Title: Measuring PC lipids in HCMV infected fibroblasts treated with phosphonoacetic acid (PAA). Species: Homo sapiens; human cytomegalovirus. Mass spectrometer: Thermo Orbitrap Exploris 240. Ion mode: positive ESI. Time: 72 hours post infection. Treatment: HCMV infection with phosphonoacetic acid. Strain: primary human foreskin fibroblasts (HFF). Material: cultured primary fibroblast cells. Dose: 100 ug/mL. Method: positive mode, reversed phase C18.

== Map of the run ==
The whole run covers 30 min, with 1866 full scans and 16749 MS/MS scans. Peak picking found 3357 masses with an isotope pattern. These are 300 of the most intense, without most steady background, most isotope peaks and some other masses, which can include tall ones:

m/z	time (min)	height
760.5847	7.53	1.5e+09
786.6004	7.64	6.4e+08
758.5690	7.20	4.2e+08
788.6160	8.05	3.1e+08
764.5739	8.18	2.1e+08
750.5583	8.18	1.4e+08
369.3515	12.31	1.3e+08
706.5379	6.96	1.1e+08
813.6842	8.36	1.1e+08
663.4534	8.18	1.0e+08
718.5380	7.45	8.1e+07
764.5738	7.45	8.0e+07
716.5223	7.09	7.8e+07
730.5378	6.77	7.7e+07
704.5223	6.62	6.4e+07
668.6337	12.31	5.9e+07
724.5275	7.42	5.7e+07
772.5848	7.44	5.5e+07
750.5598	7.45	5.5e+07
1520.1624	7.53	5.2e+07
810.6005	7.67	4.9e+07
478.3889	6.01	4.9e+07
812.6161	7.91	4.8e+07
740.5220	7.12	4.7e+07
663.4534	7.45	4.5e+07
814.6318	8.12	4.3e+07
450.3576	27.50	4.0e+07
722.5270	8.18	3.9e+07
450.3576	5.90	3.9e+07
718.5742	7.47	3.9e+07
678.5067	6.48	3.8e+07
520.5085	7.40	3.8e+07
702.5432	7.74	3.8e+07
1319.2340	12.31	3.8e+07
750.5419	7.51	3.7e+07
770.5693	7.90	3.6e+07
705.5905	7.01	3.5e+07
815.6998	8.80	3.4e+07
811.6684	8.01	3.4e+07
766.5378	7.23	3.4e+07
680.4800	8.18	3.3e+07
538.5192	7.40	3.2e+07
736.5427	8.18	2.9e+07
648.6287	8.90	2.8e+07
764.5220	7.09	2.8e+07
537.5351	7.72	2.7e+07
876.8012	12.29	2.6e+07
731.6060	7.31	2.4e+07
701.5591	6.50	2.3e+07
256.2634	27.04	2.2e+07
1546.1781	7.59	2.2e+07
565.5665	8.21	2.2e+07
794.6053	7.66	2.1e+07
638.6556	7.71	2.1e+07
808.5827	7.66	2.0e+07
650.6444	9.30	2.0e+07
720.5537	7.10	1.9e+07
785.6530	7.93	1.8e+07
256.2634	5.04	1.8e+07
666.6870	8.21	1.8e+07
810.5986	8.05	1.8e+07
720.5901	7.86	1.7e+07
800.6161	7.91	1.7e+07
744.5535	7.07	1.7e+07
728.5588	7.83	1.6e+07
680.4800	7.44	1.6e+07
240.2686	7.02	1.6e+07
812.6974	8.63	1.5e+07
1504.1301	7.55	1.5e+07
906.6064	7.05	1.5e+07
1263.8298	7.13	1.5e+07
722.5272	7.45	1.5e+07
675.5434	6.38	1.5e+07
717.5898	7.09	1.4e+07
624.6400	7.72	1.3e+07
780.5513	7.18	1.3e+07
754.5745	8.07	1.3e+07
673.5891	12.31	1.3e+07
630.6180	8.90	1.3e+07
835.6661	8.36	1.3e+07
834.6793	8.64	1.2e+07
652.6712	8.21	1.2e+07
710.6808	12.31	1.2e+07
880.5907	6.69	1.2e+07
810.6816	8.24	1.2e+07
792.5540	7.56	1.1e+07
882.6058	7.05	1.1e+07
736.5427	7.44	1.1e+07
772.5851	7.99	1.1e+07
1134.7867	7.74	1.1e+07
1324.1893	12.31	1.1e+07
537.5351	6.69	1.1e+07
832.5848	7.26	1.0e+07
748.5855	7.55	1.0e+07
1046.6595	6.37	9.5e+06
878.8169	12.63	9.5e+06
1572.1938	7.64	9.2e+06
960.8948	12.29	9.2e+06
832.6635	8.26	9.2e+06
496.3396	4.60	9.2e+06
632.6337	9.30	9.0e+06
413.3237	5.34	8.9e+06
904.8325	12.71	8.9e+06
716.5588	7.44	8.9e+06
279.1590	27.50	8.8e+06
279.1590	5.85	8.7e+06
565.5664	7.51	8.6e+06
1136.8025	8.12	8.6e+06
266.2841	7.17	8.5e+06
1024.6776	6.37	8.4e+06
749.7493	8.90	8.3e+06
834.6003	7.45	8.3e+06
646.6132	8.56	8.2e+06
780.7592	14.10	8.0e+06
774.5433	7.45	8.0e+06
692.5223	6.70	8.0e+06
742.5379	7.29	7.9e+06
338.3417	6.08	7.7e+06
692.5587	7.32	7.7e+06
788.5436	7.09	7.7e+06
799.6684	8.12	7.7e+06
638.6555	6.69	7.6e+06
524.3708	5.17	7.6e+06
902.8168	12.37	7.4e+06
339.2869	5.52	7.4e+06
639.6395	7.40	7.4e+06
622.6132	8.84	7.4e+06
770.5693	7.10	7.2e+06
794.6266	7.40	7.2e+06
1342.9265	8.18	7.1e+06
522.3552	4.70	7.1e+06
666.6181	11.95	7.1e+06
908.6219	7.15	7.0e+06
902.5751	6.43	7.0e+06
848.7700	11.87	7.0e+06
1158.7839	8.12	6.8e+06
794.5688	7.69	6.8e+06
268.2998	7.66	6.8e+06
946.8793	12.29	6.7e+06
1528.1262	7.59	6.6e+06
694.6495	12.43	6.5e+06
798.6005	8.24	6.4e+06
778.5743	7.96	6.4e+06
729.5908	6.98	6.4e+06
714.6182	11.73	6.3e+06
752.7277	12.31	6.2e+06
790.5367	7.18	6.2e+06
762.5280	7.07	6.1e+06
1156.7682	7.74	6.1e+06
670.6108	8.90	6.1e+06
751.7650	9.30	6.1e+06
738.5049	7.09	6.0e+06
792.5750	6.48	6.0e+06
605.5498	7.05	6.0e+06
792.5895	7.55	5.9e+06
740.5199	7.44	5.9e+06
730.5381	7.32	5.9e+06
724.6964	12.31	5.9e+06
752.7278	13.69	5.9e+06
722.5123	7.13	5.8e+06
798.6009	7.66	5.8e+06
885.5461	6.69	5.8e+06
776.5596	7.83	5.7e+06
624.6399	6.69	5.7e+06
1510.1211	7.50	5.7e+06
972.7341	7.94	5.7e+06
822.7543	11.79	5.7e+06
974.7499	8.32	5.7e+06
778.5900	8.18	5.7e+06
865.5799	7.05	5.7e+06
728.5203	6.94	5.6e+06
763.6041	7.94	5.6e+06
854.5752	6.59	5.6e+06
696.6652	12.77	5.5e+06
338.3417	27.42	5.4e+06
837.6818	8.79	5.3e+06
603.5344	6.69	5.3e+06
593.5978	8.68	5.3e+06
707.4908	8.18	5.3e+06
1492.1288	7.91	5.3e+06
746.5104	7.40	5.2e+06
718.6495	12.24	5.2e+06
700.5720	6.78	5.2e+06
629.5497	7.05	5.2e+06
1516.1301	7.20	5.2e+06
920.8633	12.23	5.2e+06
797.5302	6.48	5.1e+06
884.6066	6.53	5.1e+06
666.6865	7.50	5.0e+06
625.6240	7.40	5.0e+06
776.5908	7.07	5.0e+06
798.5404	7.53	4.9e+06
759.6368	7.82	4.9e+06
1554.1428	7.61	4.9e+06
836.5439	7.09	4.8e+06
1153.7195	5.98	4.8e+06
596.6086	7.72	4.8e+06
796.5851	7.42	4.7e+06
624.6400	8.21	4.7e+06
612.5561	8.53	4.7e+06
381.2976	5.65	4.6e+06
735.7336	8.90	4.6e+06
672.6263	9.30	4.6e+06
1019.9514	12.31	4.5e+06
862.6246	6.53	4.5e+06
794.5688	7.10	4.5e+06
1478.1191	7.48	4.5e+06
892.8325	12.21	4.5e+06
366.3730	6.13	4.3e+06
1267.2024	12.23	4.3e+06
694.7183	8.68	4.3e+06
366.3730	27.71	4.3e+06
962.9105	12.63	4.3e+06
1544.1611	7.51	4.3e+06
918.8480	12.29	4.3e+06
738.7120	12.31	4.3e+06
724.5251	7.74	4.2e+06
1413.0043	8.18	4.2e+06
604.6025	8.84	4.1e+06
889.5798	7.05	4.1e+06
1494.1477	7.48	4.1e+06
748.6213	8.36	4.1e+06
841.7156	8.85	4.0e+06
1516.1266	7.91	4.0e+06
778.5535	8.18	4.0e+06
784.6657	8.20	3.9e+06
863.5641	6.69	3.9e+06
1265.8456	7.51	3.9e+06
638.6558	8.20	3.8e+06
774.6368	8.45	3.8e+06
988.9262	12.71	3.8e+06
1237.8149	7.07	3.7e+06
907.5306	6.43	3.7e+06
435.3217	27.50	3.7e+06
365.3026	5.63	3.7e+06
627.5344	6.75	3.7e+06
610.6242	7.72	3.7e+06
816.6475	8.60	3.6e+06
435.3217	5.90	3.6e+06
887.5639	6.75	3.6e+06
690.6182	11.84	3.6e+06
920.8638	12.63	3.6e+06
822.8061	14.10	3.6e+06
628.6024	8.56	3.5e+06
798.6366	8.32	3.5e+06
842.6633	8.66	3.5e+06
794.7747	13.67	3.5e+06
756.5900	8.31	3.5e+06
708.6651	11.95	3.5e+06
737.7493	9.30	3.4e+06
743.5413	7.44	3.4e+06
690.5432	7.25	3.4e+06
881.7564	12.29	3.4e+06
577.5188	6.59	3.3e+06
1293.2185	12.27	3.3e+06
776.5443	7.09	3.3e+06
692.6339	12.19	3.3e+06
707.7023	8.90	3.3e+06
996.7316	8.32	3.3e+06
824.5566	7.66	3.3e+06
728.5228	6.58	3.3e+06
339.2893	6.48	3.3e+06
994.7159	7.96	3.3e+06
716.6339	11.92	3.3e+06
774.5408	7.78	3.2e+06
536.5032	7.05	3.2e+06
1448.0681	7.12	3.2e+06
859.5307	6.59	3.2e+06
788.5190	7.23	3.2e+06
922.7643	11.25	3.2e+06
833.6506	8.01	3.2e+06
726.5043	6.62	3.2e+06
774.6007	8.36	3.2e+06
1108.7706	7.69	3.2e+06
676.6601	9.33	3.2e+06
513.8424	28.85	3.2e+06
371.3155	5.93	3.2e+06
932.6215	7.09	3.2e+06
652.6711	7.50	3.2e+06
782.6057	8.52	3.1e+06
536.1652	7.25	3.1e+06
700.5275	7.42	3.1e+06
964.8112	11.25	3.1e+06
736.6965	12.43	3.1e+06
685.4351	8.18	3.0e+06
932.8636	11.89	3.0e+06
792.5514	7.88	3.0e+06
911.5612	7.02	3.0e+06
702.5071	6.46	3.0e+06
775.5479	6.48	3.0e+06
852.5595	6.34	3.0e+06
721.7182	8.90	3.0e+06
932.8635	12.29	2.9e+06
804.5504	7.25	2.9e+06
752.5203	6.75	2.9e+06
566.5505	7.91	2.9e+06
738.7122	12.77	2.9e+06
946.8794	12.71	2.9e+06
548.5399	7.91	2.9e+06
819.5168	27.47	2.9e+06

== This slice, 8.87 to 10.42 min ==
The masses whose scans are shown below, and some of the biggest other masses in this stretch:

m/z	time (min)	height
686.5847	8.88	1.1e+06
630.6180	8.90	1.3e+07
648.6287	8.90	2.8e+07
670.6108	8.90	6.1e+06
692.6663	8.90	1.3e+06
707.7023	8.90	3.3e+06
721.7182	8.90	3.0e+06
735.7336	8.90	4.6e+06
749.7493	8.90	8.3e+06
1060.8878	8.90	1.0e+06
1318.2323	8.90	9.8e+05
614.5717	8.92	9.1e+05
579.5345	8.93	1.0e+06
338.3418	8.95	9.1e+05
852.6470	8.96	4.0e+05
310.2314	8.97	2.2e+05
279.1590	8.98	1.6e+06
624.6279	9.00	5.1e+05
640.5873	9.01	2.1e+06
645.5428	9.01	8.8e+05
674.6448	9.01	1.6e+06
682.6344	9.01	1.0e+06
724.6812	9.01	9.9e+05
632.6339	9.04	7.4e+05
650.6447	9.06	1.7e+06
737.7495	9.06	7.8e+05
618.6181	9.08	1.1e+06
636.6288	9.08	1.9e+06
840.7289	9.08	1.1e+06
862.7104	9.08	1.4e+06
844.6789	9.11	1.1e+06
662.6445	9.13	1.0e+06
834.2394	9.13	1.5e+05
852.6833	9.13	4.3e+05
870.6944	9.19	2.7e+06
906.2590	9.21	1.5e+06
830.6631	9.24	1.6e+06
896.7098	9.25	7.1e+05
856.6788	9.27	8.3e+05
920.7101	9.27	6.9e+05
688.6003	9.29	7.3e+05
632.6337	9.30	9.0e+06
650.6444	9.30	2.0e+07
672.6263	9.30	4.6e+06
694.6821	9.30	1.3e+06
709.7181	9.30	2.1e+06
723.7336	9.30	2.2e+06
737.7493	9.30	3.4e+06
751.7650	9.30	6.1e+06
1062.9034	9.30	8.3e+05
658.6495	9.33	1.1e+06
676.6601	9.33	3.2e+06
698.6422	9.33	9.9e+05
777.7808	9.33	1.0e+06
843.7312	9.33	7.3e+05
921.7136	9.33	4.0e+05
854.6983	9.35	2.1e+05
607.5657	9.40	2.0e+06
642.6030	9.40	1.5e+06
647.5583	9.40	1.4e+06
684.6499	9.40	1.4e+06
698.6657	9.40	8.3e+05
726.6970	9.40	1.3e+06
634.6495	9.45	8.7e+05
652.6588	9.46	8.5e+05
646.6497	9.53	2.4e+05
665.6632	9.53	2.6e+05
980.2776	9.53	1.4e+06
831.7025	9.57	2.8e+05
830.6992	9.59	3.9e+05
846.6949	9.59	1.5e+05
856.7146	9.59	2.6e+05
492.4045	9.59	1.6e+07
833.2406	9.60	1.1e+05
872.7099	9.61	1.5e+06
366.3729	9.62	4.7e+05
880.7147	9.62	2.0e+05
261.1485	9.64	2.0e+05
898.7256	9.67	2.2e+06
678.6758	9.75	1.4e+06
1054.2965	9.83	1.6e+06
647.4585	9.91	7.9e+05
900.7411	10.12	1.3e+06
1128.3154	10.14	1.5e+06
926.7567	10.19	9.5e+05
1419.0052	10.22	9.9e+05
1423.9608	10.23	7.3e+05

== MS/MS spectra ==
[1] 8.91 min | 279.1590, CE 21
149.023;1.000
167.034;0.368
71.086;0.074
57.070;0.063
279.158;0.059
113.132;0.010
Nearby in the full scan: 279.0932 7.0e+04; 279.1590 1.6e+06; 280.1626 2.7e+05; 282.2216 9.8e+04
Fragments: 167.034 C8H7O4+, 149.023 C8H5O3+. Tentatively MEHP, CCCCC(CC)COC(=O)c1ccccc1C(=O)O (C16H22O4, [M+H]+).
Candidates for C16H22O4 [M+H]+, with the chance of each: MEHP, CCCCC(CC)COC(=O)c1ccccc1C(=O)O, p=67%; Octyl hydrogen phthalate, CCCCCCCCOC(=O)c1ccccc1C(=O)O, p=4%; not listed, p=29%

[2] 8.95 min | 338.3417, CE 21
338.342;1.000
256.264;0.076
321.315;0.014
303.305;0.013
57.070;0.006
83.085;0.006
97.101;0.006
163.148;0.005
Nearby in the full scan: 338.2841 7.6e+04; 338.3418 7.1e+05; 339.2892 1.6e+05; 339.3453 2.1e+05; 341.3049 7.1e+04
Losses from the precursor: NH3 to 321.315, H2O + NH3 to 303.305. Fragment formulas: 321.315 C22H41O+, 303.305 C22H39+, 256.264 C16H34NO+, 97.101 C7H13+, 83.085 C6H11+, 57.070 C4H9+. Likely formula C22H43NO ([M+H]+, ion C22H44NO+).
Candidates for C22H43NO [M+H]+, with the chance of each: N-cyclohexylhexadecanamide, CCCCCCCCCCCCCCCC(=O)NC1CCCCC1, p=11%; not listed, p=89%

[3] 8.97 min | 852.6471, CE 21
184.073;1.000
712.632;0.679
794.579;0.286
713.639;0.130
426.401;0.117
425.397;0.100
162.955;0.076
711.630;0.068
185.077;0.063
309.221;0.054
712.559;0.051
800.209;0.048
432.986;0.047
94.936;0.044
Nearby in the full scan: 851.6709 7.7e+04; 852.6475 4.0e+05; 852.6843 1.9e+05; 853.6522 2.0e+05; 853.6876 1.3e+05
Peaks explained: 711.630 C47H83O4+, 309.221 C22H29O+, 184.073 C5H15NO4P+. Ion formula C49H91NO8P+; adduct and structure open.

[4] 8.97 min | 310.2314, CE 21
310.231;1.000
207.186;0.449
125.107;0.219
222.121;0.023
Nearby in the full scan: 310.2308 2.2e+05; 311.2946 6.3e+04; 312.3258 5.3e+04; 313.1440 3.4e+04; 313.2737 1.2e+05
Tentatively N,N'-dicyclohexylthiomorpholine-4-carboximidamide, C1CCC(N=C(NC2CCCCC2)N2CCSCC2)CC1 (C17H31N3S, [M+H]+). This scan alone may not settle the call.
Candidates for C17H31N3S [M+H]+, with the chance of each: N,N'-dicyclohexylthiomorpholine-4-carboximidamide, C1CCC(N=C(NC2CCCCC2)N2CCSCC2)CC1, p=52%; not listed, p=48%

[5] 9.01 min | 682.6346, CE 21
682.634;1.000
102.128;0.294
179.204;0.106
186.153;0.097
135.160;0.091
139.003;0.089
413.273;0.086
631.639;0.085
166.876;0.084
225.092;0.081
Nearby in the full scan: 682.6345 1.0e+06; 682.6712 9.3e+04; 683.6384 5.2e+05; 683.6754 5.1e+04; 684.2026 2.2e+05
Tentative composition C42H84NO5+. This scan alone may not settle the call.

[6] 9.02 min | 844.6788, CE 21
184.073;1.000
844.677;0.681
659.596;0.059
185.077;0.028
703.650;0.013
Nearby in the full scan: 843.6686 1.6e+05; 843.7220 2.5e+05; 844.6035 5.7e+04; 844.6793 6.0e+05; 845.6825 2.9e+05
Fragments: 659.596 C43H79O4+, 184.073 C5H15NO4P+. Likely formula C48H94NO8P ([M+H]+, ion C48H95NO8P+). Class: Glycerophospholipids.

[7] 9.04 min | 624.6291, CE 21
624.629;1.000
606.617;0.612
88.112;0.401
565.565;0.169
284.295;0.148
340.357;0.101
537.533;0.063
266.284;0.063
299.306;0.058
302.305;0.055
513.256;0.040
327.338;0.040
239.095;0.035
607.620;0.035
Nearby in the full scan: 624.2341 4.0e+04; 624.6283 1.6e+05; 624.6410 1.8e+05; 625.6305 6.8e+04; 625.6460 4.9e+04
Losses from the precursor: H2O to 606.617. Tentatively the lipid Cer 40:0;O2 (C40H81NO3, [M+H]+). This scan alone may not settle the call. The spectrum may be mixed.

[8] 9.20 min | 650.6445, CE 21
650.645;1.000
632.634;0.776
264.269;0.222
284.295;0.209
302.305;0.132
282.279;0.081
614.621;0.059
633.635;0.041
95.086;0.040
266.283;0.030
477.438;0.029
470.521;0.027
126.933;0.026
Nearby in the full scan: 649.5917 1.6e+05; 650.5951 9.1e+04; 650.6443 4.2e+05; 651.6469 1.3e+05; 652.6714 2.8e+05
Losses from the precursor: H2O to 632.634. Tentatively the lipid Cer 42:1;O2 (C42H83NO3, [M+H]+).

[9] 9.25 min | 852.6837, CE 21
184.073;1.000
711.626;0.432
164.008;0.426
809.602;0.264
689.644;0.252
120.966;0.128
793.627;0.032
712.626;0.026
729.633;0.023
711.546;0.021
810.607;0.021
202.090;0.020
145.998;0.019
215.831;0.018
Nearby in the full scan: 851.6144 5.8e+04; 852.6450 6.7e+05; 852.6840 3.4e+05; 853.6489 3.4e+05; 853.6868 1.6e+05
Tentatively the lipid PC O-42:4 (C50H94NO7P, [M+H]+). The spectrum may be mixed.

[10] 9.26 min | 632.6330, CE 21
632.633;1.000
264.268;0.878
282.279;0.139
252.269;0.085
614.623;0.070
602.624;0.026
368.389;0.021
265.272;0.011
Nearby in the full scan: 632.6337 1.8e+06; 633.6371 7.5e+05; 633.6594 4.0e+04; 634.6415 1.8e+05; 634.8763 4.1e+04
Elutes with scan 8, and together they fit one molecule, C42H83NO3, as [M+H]+ there and [M+H-H2O]+ here. The ion is then C42H82NO2+.

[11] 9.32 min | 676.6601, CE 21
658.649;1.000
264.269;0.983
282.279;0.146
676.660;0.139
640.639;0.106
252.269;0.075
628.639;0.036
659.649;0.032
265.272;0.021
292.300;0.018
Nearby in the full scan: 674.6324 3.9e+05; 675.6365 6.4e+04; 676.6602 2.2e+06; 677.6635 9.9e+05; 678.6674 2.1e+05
Assigned product ions: 658.649 C44H84NO2+, 640.639 C44H82NO+, 282.279 C18H36NO+, 264.269 C18H34N+, 252.269 C17H34N+. [M+H]+ of Cer 18:1;O2/26:1, C44H85NO3 (rule-based lipid annotation).

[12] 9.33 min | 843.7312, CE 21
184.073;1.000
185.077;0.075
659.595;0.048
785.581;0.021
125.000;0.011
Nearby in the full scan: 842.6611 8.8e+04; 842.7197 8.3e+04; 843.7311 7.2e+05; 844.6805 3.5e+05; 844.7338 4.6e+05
[M+H]+ of SM 44:1;O2, C49H99N2O6P (rule-based lipid annotation).

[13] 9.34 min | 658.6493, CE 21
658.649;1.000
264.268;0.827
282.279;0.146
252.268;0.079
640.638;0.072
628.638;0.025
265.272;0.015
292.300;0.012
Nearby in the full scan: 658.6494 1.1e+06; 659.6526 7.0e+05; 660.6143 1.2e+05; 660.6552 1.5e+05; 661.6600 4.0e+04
Appears at about the same time as scan 11, and the two masses fit one molecule, C44H85NO3, as [M+H]+ there and [M+H-H2O]+ here. So this ion is probably C44H84NO2+.

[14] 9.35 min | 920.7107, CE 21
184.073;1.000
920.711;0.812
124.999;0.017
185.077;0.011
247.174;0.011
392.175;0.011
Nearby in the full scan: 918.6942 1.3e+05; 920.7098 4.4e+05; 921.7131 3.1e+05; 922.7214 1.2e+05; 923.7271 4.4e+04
PC 46:5, C54H98NO8P, [M+H]+; phosphatidylcholine by its class-specific fragments.

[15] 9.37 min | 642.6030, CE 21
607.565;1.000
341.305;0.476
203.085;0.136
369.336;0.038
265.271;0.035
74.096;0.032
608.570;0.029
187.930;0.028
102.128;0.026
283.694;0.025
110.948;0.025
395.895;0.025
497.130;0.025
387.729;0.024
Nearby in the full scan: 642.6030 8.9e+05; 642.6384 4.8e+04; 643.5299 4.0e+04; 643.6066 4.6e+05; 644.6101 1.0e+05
Fragment formulas: 607.565 C39H75O4+, 341.305 C21H41O3+. Lipid: DG 18:0_18:0 (C39H76O5, [M+NH4]+). Branching and the place of the chain on the backbone are not determined.

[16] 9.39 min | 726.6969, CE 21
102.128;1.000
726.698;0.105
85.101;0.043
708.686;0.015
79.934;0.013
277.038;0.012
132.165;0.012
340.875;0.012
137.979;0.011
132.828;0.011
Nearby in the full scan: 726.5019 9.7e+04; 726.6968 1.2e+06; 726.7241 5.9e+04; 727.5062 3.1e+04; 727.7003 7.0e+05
Fragment formulas: 102.128 C6H16N+, 85.101 C6H13+. Formula only (level 4): ion C45H92NO5+; adduct uncertain.

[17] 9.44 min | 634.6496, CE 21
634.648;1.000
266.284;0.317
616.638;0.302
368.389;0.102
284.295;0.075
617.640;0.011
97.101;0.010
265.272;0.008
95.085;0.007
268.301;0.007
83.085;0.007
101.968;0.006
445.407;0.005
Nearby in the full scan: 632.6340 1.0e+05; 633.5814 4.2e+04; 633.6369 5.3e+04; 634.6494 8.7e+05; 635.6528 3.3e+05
Assigned product ions: 616.638 C42H82NO+, 368.389 C24H50NO+, 266.284 C18H36N+. Ion formula C42H84NO2+; adduct and structure open.

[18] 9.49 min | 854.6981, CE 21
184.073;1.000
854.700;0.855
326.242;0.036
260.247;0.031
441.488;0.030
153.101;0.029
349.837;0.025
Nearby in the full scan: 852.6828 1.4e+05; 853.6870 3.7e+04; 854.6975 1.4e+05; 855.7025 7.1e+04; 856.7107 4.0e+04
ether phosphatidylcholine; PC O-42:3; C50H96NO7P; [M+H]+.

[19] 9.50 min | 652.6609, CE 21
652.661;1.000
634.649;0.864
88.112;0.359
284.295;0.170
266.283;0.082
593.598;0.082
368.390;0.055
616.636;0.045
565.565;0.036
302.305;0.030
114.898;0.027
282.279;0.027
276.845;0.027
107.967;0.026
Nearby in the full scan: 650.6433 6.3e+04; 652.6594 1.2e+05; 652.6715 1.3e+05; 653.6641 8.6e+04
Losses from the precursor: H2O to 634.649. Peaks explained: 634.649 C42H84NO2+, 284.295 C18H38NO+, 266.283 C18H36N+, 88.112 C5H14N+. Likely the lipid Cer 42:0;O2 (C42H85NO3, [M+H]+). The spectrum may be mixed.

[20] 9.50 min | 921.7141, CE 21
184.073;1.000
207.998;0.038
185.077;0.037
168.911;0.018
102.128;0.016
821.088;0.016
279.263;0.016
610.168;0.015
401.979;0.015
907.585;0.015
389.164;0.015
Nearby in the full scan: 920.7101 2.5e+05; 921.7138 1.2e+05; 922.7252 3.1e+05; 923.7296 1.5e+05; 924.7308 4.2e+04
Likely the lipid PC 46:5 (C54H98NO8P, [M+H]+). What was isolated is the M+1 isotope of that ion.

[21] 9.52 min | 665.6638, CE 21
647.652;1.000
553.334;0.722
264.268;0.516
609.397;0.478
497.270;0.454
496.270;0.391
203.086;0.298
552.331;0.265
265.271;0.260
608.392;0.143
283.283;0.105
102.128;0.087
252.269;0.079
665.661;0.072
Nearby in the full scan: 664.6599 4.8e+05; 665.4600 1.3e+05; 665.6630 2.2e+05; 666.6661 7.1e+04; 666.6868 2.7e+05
Losses from the precursor: H2O to 647.652. Ion formula C43H86NO3+; adduct and structure open. What was isolated is the M+1 isotope of that ion.

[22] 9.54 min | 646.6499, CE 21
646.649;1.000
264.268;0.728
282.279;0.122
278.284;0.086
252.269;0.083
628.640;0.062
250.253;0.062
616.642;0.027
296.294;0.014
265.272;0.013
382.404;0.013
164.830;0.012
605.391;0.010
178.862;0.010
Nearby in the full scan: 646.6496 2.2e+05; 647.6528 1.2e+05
Peaks explained: 628.640 C43H82NO+, 282.279 C18H36NO+, 278.284 C19H36N+, 264.268 C18H34N+, 252.269 C17H34N+, 250.253 C17H32N+. Ion formula C43H84NO2+; adduct and structure open. Class: Sphingolipids.

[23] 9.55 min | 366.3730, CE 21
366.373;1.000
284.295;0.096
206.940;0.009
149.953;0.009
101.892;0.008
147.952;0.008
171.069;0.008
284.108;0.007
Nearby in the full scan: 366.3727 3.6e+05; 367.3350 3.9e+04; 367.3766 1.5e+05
Tentative composition C24H48NO+.
Candidates for C24H47NO [M+H]+, with the chance of each: N-cyclohexyloctadecanamide, CCCCCCCCCCCCCCCCCC(=O)NC1CCCCC1, p=12%; not listed, p=88%

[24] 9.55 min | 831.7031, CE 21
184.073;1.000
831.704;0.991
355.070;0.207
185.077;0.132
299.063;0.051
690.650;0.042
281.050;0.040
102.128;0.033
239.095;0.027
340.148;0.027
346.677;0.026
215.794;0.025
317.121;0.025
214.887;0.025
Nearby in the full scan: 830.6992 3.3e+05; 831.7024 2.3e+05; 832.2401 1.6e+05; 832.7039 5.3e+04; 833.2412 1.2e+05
Likely the lipid PC O-40:1 (C48H96NO7P, [M+H]+). What was isolated is the M+1 isotope of that ion.

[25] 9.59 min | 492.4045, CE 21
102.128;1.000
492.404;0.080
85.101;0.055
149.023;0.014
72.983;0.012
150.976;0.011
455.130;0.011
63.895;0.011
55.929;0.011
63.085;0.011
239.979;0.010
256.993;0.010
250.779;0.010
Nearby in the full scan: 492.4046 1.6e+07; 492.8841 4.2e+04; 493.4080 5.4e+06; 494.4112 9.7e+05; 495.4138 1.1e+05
Tentative composition C30H54NO4+.

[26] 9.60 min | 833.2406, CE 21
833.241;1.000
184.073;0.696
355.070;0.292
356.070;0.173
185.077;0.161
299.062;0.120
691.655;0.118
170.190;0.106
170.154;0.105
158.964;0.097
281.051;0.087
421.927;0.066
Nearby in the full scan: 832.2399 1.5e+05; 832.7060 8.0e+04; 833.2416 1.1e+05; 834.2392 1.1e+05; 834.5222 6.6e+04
Unassigned.

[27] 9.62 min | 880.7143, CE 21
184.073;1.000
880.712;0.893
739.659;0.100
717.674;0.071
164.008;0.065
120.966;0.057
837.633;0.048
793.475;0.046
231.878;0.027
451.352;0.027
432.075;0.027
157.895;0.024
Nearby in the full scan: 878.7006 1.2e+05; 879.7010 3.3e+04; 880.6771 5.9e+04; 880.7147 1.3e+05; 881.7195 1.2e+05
Fragment formulas: 739.659 C49H87O4+, 717.674 C47H89O4+, 184.073 C5H15NO4P+. Lipid: PC O-44:4 (C52H98NO7P, [M+H]+).

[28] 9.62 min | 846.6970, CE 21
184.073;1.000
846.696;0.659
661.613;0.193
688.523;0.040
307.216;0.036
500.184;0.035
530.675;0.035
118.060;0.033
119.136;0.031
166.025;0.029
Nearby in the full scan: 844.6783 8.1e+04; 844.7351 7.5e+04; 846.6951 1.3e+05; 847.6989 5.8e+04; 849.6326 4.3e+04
Assigned ions: 661.613 C43H81O4+, 184.073 C5H15NO4P+. [M+H]+ of PC 40:0, C48H96NO8P (rule-based lipid annotation).

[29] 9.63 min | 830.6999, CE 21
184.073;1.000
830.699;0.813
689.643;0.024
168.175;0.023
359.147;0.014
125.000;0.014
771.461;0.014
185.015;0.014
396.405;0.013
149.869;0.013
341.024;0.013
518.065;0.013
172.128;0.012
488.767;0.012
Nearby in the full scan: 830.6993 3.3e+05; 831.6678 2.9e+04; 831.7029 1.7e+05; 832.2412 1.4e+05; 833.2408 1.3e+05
Lipid: PC O-40:1 (C48H96NO7P, [M+H]+).

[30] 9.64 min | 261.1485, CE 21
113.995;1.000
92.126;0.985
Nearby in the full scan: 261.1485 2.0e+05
Ion formula C16H21O3+; adduct and structure open. This scan alone may not settle the call.

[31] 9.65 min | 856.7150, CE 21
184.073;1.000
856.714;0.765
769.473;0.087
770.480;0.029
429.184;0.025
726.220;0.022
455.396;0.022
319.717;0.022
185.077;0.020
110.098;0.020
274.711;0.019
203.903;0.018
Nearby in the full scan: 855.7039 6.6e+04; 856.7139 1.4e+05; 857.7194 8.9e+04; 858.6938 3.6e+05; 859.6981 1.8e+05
ether phosphatidylcholine; PC O-42:2; C50H98NO7P; [M+H]+.

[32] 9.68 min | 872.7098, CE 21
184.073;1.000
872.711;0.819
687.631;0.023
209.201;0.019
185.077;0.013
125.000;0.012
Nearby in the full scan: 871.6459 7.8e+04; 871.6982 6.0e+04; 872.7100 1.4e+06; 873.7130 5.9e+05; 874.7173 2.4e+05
phosphatidylcholine; PC 42:1; C50H98NO8P; [M+H]+.

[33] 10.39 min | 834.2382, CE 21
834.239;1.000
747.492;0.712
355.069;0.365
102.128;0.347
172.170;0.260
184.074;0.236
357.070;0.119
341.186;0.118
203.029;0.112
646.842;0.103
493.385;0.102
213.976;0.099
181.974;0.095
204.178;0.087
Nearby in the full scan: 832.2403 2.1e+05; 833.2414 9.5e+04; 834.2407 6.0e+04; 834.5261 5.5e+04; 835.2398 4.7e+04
Unassigned.

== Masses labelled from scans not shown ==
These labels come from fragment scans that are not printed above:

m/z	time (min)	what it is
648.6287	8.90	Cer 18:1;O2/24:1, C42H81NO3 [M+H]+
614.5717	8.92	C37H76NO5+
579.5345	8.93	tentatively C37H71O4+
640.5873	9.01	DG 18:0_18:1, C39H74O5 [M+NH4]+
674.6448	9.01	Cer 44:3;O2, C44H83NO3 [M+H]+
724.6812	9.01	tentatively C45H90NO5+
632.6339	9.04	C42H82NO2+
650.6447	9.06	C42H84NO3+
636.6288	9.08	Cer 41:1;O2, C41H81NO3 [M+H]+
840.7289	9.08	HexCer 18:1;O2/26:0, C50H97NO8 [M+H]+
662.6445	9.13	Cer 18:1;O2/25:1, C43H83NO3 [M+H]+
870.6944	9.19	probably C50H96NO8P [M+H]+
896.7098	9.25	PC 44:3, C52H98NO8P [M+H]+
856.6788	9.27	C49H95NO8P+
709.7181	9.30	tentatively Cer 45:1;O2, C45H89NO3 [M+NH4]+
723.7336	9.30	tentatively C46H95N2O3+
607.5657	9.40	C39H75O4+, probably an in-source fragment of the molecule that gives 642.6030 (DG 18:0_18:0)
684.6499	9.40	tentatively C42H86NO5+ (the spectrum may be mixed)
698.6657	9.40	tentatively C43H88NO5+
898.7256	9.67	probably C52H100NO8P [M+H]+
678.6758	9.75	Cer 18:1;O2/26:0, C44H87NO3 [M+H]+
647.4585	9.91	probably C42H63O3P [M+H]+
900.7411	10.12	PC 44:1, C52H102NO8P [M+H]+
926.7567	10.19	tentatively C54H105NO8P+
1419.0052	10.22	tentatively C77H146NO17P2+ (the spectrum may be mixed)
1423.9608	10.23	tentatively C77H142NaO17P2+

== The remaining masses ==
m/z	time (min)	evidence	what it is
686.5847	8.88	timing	probably [M+K]+ of the molecule that gives 648.6287 (Cer 18:1;O2/24:1)
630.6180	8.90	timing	probably [M+H-H2O]+ of the molecule that gives 648.6287 (Cer 18:1;O2/24:1)
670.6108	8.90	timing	probably [M+Na]+ of the molecule that gives 648.6287 (Cer 18:1;O2/24:1)
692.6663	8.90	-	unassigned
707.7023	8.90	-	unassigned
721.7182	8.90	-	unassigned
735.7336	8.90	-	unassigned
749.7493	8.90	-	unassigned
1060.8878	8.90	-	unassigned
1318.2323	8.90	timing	probably [2M+Na]+ of the molecule that gives 648.6287 (Cer 18:1;O2/24:1)
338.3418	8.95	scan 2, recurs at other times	probably C22H43NO [M+H]+ (perhaps background, or a peak's tail)
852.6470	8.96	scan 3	probably C49H91NO8P+
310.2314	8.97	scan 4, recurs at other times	tentatively N,N'-dicyclohexylthiomorpholine-4-carboximidamide, C17H31N3S [M+H]+ (perhaps background, or a peak's tail)
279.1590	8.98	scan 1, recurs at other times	tentatively MEHP, C16H22O4 [M+H]+, usually a lab contaminant (perhaps background, or a peak's tail)
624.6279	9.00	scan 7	tentatively Cer 40:0;O2, C40H81NO3 [M+H]+ (the spectrum may be mixed)
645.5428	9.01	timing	probably [M+Na]+ of the molecule that gives 640.5873 (DG 18:0_18:1)
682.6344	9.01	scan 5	tentatively C42H84NO5+
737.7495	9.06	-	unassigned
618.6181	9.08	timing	probably [M+H-H2O]+ of the molecule that gives 636.6288 (Cer 41:1;O2)
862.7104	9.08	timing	probably [M+Na]+ of the molecule that gives 840.7289 (HexCer 18:1;O2/26:0)
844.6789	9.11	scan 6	probably C48H94NO8P [M+H]+
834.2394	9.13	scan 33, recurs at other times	unassigned (perhaps background, or a peak's tail)
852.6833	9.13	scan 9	tentatively PC O-42:4, C50H94NO7P [M+H]+ (the spectrum may be mixed)
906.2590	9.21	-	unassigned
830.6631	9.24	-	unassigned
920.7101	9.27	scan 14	PC 46:5, C54H98NO8P [M+H]+
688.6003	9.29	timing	probably [M+K]+ of the molecule that gives 650.6444 (tentatively Cer 42:1;O2)
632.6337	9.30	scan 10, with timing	probably [M+H-H2O]+ of the molecule that gives 650.6444 (tentatively Cer 42:1;O2)
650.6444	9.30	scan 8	tentatively Cer 42:1;O2, C42H83NO3 [M+H]+
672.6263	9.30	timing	probably [M+Na]+ of the molecule that gives 650.6444 (tentatively Cer 42:1;O2)
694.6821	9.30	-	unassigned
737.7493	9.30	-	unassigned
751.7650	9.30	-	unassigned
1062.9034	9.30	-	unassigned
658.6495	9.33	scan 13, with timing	probably [M+H-H2O]+ of the molecule that gives 676.6601 (Cer 18:1;O2/26:1)
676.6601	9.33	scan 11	Cer 18:1;O2/26:1, C44H85NO3 [M+H]+
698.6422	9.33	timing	probably [M+Na]+ of the molecule that gives 676.6601 (Cer 18:1;O2/26:1)
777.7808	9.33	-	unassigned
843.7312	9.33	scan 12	SM 44:1;O2, C49H99N2O6P [M+H]+
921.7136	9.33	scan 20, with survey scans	probably an isotope peak of 920.7101
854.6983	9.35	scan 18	PC O-42:3, C50H96NO7P [M+H]+
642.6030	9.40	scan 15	DG 18:0_18:0, C39H76O5 [M+NH4]+
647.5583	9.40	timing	probably [M+Na]+ of the molecule that gives 642.6030 (DG 18:0_18:0)
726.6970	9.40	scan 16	C45H92NO5+
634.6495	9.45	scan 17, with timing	probably [M+H-H2O]+ of the molecule that gives 652.6588 (likely Cer 42:0;O2)
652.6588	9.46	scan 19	likely Cer 42:0;O2, C42H85NO3 [M+H]+ (the spectrum may be mixed)
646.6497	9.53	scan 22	C43H84NO2+
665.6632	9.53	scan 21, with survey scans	probably an isotope peak of 664.6599
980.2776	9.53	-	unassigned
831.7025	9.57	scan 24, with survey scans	probably an isotope peak of 830.6992
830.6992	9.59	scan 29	PC O-40:1, C48H96NO7P [M+H]+
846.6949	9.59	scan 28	PC 40:0, C48H96NO8P [M+H]+
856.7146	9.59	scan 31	PC O-42:2, C50H98NO7P [M+H]+
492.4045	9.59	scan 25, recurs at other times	tentatively C30H54NO4+ (perhaps background, or a peak's tail)
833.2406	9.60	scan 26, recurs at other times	unassigned (perhaps background, or a peak's tail)
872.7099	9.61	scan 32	PC 42:1, C50H98NO8P [M+H]+
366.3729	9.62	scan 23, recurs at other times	tentatively C24H48NO+ (perhaps background, or a peak's tail)
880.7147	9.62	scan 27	PC O-44:4, C52H98NO7P [M+H]+
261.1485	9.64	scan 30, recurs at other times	probably C16H21O3+ (perhaps background, or a peak's tail)
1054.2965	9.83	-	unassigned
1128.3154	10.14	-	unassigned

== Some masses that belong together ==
- At 8.90 min, 5 masses probably come from one molecule, Cer 18:1;O2/24:1 (C42H81NO3): 648.6287 [M+H]+, 670.6108 [M+Na]+, 686.5847 [M+K]+, 630.6180 [M+H-H2O]+ and 1318.2323 [2M+Na]+.
- At 9.01 min, 2 masses probably come from one molecule, DG 18:0_18:1 (C39H74O5): 640.5873 [M+NH4]+ and 645.5428 [M+Na]+.
- At 9.08 min, 2 masses probably come from one molecule, Cer 41:1;O2 (C41H81NO3): 636.6288 [M+H]+ and 618.6181 [M+H-H2O]+.
- At 9.08 min, 2 masses probably come from one molecule, HexCer 18:1;O2/26:0 (C50H97NO8): 840.7289 [M+H]+ and 862.7104 [M+Na]+.
- At 9.30 min, 4 masses probably come from one molecule, tentatively Cer 42:1;O2 (C42H83NO3): 650.6444 [M+H]+, 672.6263 [M+Na]+, 688.6003 [M+K]+ and 632.6337 [M+H-H2O]+.
- At 9.33 min, 3 masses probably come from one molecule, Cer 18:1;O2/26:1 (C44H85NO3): 676.6601 [M+H]+, 698.6422 [M+Na]+ and 658.6495 [M+H-H2O]+.
- At 9.40 min, 3 masses probably come from one molecule, DG 18:0_18:0 (C39H76O5): 642.6030 [M+NH4]+, 647.5583 [M+Na]+ and 607.5657 fragment.
- At 9.46 min, 2 masses probably come from one molecule, likely Cer 42:0;O2 (C42H85NO3): 652.6588 [M+H]+ and 634.6495 [M+H-H2O]+.